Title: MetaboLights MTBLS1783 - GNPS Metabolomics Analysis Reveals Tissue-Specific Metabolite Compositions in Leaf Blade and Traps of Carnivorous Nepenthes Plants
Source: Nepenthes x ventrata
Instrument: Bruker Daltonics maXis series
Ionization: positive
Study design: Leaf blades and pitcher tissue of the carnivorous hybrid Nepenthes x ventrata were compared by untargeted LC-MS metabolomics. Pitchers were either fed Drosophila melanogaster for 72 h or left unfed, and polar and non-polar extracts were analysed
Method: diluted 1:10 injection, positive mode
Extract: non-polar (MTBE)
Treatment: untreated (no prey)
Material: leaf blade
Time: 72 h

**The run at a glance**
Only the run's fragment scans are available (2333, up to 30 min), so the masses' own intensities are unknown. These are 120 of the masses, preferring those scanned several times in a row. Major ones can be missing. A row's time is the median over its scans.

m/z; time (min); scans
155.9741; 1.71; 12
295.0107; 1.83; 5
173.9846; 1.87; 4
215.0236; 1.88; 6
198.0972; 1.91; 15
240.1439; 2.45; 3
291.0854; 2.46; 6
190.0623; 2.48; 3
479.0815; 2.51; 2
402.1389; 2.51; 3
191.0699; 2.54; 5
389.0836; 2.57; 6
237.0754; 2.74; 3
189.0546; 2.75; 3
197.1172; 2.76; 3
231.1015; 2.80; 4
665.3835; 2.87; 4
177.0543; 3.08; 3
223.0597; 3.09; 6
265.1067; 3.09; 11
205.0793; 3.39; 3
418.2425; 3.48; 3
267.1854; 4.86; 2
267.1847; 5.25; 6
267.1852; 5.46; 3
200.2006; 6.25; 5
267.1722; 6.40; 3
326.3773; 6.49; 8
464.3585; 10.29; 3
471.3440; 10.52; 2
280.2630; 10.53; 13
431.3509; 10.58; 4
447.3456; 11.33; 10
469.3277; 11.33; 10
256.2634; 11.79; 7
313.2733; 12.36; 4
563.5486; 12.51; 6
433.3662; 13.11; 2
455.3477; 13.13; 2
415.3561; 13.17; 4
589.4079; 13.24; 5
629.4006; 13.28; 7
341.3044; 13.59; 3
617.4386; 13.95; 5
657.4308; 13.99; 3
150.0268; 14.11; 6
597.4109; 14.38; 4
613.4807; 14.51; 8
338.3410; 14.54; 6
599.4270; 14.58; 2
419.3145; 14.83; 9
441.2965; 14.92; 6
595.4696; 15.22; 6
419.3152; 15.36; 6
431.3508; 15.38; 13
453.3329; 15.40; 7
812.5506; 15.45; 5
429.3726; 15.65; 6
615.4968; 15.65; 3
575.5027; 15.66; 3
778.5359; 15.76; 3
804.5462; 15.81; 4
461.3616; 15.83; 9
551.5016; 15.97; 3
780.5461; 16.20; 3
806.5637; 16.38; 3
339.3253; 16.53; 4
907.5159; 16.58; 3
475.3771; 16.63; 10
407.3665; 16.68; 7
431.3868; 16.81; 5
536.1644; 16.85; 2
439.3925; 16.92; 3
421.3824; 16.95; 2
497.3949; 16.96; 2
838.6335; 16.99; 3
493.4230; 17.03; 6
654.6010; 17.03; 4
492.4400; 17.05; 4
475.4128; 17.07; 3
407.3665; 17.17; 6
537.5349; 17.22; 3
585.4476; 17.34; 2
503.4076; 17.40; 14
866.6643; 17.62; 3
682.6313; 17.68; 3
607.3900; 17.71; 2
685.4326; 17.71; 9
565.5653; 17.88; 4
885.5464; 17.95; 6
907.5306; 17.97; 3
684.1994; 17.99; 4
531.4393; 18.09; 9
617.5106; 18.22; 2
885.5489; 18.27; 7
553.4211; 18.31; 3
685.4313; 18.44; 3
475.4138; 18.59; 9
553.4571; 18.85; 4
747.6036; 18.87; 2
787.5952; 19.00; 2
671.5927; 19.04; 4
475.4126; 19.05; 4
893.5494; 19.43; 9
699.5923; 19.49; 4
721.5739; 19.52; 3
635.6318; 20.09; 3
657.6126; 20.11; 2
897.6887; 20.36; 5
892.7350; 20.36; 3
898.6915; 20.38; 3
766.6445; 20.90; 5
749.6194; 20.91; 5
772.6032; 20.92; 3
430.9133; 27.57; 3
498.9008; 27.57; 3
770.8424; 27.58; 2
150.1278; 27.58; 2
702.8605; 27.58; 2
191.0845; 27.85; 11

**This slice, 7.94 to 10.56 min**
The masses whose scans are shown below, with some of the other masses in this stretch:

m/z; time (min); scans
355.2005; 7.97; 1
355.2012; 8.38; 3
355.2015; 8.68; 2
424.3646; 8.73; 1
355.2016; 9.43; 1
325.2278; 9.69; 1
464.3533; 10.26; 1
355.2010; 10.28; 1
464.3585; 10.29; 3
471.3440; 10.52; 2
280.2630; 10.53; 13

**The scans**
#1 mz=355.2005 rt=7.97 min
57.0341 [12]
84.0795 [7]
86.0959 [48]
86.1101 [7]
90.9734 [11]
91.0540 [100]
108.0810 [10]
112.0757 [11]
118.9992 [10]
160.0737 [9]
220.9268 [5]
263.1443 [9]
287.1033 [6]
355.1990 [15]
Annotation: Best ion formula, uncertain: C21H27N2O3+. This scan alone may not settle the call. (p = 0.83).
Annotated peaks:
  m/z 57.0341 C3H5O+
  m/z 84.0795 C5H10N+
  m/z 86.0959 C5H12N+
  m/z 91.0540 C7H7+
  m/z 108.0810 C7H10N+
  m/z 112.0757 C6H10NO+
  m/z 263.1443 C19H19O+
  m/z 355.1990 precursor

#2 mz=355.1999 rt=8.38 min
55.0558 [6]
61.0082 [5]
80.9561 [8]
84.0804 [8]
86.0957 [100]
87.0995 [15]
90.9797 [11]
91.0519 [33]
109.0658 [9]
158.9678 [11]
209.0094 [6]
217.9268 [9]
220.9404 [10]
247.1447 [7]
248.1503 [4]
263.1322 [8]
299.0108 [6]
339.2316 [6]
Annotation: Composition C21H27N2O3+; not identified further. This scan alone may not settle the call. (p = 0.93).
Annotated peaks:
  m/z 84.0804 C5H10N+
  m/z 86.0957 C5H12N+
  m/z 109.0658 C7H9O+
  m/z 247.1447 C14H19N2O2+

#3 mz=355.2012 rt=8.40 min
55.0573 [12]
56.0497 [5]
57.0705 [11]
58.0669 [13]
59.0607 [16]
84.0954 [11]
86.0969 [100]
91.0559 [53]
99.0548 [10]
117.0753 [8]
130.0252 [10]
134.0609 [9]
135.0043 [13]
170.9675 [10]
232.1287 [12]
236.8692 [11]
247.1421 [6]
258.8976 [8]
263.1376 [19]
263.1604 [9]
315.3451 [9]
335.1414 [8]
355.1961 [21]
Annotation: Best ion formula, uncertain: C21H27N2O3+. (p = 0.79).
Annotated peaks:
  m/z 56.0497 C3H6N+
  m/z 57.0705 C4H9+
  m/z 59.0607 C2H7N2+
  m/z 86.0969 C5H12N+
  m/z 99.0548 C4H7N2O+
  m/z 134.0609 C8H8NO+
  m/z 247.1421 C14H19N2O2+
  m/z 263.1376 C14H19N2O3+

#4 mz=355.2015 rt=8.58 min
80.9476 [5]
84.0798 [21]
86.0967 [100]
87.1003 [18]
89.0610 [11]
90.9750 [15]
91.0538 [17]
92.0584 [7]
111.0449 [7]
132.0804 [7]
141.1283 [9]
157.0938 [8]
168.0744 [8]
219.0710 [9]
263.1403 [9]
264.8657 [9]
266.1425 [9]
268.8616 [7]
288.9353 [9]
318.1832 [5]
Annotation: Best ion formula, uncertain: C21H27N2O3+. (p = 0.79).
Annotated peaks:
  m/z 84.0798 C5H10N+
  m/z 86.0967 C5H12N+
  m/z 91.0538 C7H7+
  m/z 111.0449 C6H7O2+
  m/z 132.0804 C9H10N+
  m/z 141.1283 C9H17O+
  m/z 263.1403 C14H19N2O3+

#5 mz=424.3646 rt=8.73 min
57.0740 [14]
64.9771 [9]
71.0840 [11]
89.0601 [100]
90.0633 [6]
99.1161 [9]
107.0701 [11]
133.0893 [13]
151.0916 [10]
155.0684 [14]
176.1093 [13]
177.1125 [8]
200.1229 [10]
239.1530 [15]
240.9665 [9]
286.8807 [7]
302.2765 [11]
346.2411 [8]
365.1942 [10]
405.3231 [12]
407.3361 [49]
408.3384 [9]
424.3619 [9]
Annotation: By mass alone: 107.0701 C4H11O3+, 99.1161 C7H15+, 89.0601 C4H9O2+. Formula: undetermined. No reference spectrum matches.

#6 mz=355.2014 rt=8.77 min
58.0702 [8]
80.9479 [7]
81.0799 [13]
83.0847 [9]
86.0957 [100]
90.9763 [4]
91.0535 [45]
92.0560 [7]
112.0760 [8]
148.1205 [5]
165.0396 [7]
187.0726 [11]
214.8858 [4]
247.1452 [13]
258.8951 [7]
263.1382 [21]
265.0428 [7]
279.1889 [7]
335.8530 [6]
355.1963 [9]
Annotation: Composition C21H27N2O3+; not identified further. This scan alone may not settle the call. (p = 0.93).
Annotated peaks:
  m/z 83.0847 C6H11+
  m/z 86.0957 C5H12N+
  m/z 91.0535 C7H7+
  m/z 112.0760 C6H10NO+
  m/z 247.1452 C14H19N2O2+
  m/z 263.1382 C14H19N2O3+

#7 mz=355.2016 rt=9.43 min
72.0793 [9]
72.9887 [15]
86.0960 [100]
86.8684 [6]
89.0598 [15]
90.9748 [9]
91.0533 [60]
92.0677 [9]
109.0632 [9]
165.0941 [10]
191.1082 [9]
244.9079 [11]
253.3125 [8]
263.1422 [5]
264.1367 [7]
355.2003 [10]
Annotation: By mass alone: 89.0598 C4H9O2+, 86.0960 C5H12N+. Formula: undetermined. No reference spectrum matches.

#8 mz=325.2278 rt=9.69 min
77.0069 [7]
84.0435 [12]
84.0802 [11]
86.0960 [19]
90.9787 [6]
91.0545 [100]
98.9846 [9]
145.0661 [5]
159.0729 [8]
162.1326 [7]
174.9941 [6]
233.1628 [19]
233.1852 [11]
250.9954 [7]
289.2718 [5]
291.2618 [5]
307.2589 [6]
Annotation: [M]+ of C21H29N2O, probably Denatonium, CC[N+](CC)(CC(=O)Nc1c(C)cccc1C)Cc1ccccc1. (p = 0.85). Likely class: Carboxylic acids and derivatives.
Possible structures for C21H29N2O [M]+ (probability):
  Denatonium, CC[N+](CC)(CC(=O)Nc1c(C)cccc1C)Cc1ccccc1, p=0.85
  none of these, p=0.15
Annotated peaks:
  m/z 84.0435 C4H6NO+
  m/z 84.0802 C5H10N+
  m/z 86.0960 C5H12N+
  m/z 91.0545 C7H7+ benzyl/tropylium
  m/z 233.1628 C14H21N2O+

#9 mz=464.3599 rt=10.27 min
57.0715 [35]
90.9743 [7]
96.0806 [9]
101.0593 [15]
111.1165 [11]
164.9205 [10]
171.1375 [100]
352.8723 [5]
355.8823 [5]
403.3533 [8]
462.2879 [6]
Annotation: [M+NH4]+ of C24H46O7, probably Tetraethylene glycol di(2-ethylhexanoate), CCCCC(CC)C(=O)OCCOCCOCCOCCOC(=O)C(CC)CCCC. This scan alone may not settle the call. (p = 0.83).
Possible structures for C24H46O7 [M+NH4]+ (probability):
  Tetraethylene glycol di(2-ethylhexanoate), CCCCC(CC)C(=O)OCCOCCOCCOCCOC(=O)C(CC)CCCC, p=0.83
  none of these, p=0.17
Annotated peaks:
  m/z 101.0593 C5H9O2+
  m/z 111.1165 C8H15+
  m/z 171.1375 C10H19O2+

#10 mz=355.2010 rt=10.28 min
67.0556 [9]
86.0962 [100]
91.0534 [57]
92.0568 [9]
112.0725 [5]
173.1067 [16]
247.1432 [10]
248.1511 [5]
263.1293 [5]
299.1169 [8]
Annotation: Best ion formula, uncertain: C21H27N2O3+. This scan alone may not settle the call. (p = 0.89).
Annotated peaks:
  m/z 86.0962 C5H12N+
  m/z 91.0534 C7H7+
  m/z 173.1067 C11H13N2+
  m/z 247.1432 C14H19N2O2+

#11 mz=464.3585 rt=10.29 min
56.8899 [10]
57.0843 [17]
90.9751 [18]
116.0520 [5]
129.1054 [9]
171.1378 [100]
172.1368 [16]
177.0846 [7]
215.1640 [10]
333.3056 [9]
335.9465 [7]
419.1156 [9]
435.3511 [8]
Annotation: Tentatively Tetraethylene glycol di(2-ethylhexanoate), CCCCC(CC)C(=O)OCCOCCOCCOCCOC(=O)C(CC)CCCC (C24H46O7, [M+NH4]+). (p = 0.52).
Possible structures for C24H46O7 [M+NH4]+ (probability):
  Tetraethylene glycol di(2-ethylhexanoate), CCCCC(CC)C(=O)OCCOCCOCCOCCOC(=O)C(CC)CCCC, p=0.52
  2-[2-[2-(2-octanoyloxyethoxy)ethoxy]ethoxy]ethyl octanoate, CCCCCCCC(=O)OCCOCCOCCOCCOC(=O)CCCCCCC, p=0.04
  CC(C)CCCCC(=O)OCCOCCOCCOCCOC(=O)CCCCC(C)C, p=0.04
  CCCCCCCC(=O)OCCOCCOCCOCCOC(=O)C(CC)CCCC, p=0.04
  none of these, p=0.36
Annotated peaks:
  m/z 171.1378 C10H19O2+
  m/z 215.1640 C12H23O3+

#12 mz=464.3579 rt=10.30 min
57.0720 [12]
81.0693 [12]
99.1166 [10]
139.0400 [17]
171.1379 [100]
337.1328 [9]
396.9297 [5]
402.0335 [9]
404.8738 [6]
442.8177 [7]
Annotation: Likely Tetraethylene glycol di(2-ethylhexanoate), CCCCC(CC)C(=O)OCCOCCOCCOCCOC(=O)C(CC)CCCC or a close isomer (C24H46O7, [M+NH4]+). (p = 0.82).
Possible structures for C24H46O7 [M+NH4]+ (probability):
  Tetraethylene glycol di(2-ethylhexanoate), CCCCC(CC)C(=O)OCCOCCOCCOCCOC(=O)C(CC)CCCC, p=0.36
  none of these, p=0.64
Annotated peaks:
  m/z 81.0693 C6H9+
  m/z 99.1166 C7H15+
  m/z 139.0400 C7H7O3+
  m/z 171.1379 C10H19O2+

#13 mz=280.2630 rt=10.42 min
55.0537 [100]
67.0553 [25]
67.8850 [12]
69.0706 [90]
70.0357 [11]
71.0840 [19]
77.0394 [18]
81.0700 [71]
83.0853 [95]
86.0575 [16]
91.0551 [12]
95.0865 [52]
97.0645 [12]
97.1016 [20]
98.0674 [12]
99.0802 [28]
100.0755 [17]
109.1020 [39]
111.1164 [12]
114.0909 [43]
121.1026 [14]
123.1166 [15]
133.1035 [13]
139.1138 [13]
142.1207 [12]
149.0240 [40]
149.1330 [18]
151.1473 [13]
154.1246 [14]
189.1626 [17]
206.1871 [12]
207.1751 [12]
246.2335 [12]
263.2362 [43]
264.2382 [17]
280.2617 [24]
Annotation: Composition C18H34NO+; not identified further. (p = 1.00).
Annotated peaks:
  m/z 55.0537 C4H7+
  m/z 67.0553 C5H7+
  m/z 69.0706 C5H9+
  m/z 77.0394 C6H5+
  m/z 81.0700 C6H9+
  m/z 83.0853 C6H11+
  m/z 91.0551 C7H7+
  m/z 95.0865 C7H11+
  m/z 97.0645 C6H9O+
  m/z 97.1016 C7H13+
  m/z 99.0802 C6H11O+
  m/z 100.0755 C5H10NO+
  m/z 109.1020 C8H13+
  m/z 111.1164 C8H15+
  m/z 114.0909 C6H12NO+
  m/z 123.1166 C9H15+
  m/z 149.1330 C11H17+
  m/z 151.1473 C11H19+
  m/z 207.1751 C14H23O+
  m/z 246.2335 C18H30+•
  m/z 263.2362 C18H31O+
  m/z 280.2617 precursor

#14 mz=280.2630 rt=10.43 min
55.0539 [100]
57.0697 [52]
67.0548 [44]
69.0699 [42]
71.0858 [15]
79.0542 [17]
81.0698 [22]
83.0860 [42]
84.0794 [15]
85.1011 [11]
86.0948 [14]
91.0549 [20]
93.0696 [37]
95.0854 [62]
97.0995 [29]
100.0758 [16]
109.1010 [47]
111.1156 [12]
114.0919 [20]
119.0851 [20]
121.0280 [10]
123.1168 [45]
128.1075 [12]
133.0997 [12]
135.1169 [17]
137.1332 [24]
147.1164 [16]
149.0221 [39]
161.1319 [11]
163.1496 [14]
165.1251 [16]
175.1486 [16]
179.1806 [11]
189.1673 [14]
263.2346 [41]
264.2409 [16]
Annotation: Composition C18H34NO+; not identified further. (p = 1.00).
Annotated peaks:
  m/z 55.0539 C4H7+
  m/z 57.0697 C4H9+
  m/z 67.0548 C5H7+
  m/z 69.0699 C5H9+
  m/z 71.0858 C5H11+
  m/z 79.0542 C6H7+
  m/z 81.0698 C6H9+
  m/z 83.0860 C6H11+
  m/z 85.1011 C6H13+
  m/z 91.0549 C7H7+
  m/z 93.0696 C7H9+
  m/z 95.0854 C7H11+
  m/z 100.0758 C5H10NO+
  m/z 109.1010 C8H13+
  m/z 111.1156 C8H15+
  m/z 114.0919 C6H12NO+
  m/z 119.0851 C9H11+
  m/z 123.1168 C9H15+
  m/z 128.1075 C7H14NO+
  m/z 135.1169 C10H15+
  m/z 137.1332 C10H17+
  m/z 147.1164 C11H15+

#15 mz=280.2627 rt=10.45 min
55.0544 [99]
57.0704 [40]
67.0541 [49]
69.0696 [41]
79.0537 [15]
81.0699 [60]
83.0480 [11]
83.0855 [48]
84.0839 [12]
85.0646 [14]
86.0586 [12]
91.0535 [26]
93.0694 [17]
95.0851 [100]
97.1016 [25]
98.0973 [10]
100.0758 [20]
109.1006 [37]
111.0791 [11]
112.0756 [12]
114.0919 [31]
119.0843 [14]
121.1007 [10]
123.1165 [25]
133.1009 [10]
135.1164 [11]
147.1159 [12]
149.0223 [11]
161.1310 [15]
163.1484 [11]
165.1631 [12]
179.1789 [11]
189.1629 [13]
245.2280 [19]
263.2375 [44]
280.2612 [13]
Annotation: Composition C18H34NO+; not identified further. (p = 1.00).
Annotated peaks:
  m/z 55.0544 C4H7+
  m/z 57.0704 C4H9+
  m/z 67.0541 C5H7+
  m/z 69.0696 C5H9+
  m/z 79.0537 C6H7+
  m/z 81.0699 C6H9+
  m/z 83.0480 C5H7O+
  m/z 83.0855 C6H11+
  m/z 85.0646 C5H9O+
  m/z 91.0535 C7H7+
  m/z 93.0694 C7H9+
  m/z 95.0851 C7H11+
  m/z 97.1016 C7H13+
  m/z 98.0973 C6H12N+
  m/z 100.0758 C5H10NO+
  m/z 109.1006 C8H13+
  m/z 112.0756 C6H10NO+
  m/z 114.0919 C6H12NO+
  m/z 119.0843 C9H11+
  m/z 121.1007 C9H13+
  m/z 123.1165 C9H15+
  m/z 133.1009 C10H13+
  m/z 135.1164 C10H15+
  m/z 147.1159 C11H15+
  m/z 163.1484 C12H19+
  m/z 165.1631 C12H21+
  m/z 179.1789 C13H23+
  m/z 245.2280 C18H29+
  m/z 263.2375 C18H31O+
  m/z 280.2612 precursor

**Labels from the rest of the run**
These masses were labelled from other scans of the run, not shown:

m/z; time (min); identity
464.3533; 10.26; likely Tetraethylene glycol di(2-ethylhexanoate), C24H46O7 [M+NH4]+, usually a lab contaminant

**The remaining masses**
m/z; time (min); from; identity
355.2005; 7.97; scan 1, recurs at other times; tentatively C21H27N2O3+ (perhaps background, or a peak's tail)
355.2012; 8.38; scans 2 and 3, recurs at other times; probably C21H27N2O3+ (perhaps background, or a peak's tail)
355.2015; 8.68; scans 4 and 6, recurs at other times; tentatively C21H27N2O3+ (perhaps background, or a peak's tail)
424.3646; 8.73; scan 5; unassigned
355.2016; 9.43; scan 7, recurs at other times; unassigned (perhaps background, or a peak's tail)
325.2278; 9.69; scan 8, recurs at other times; likely Denatonium, C21H29N2O [M]+, usually a lab contaminant (perhaps background, or a peak's tail)
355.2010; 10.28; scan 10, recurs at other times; tentatively C21H27N2O3+ (perhaps background, or a peak's tail)
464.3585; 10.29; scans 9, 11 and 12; likely Tetraethylene glycol di(2-ethylhexanoate), C24H46O7 [M+NH4]+, usually a lab contaminant
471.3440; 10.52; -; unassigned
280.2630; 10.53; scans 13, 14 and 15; C18H34NO+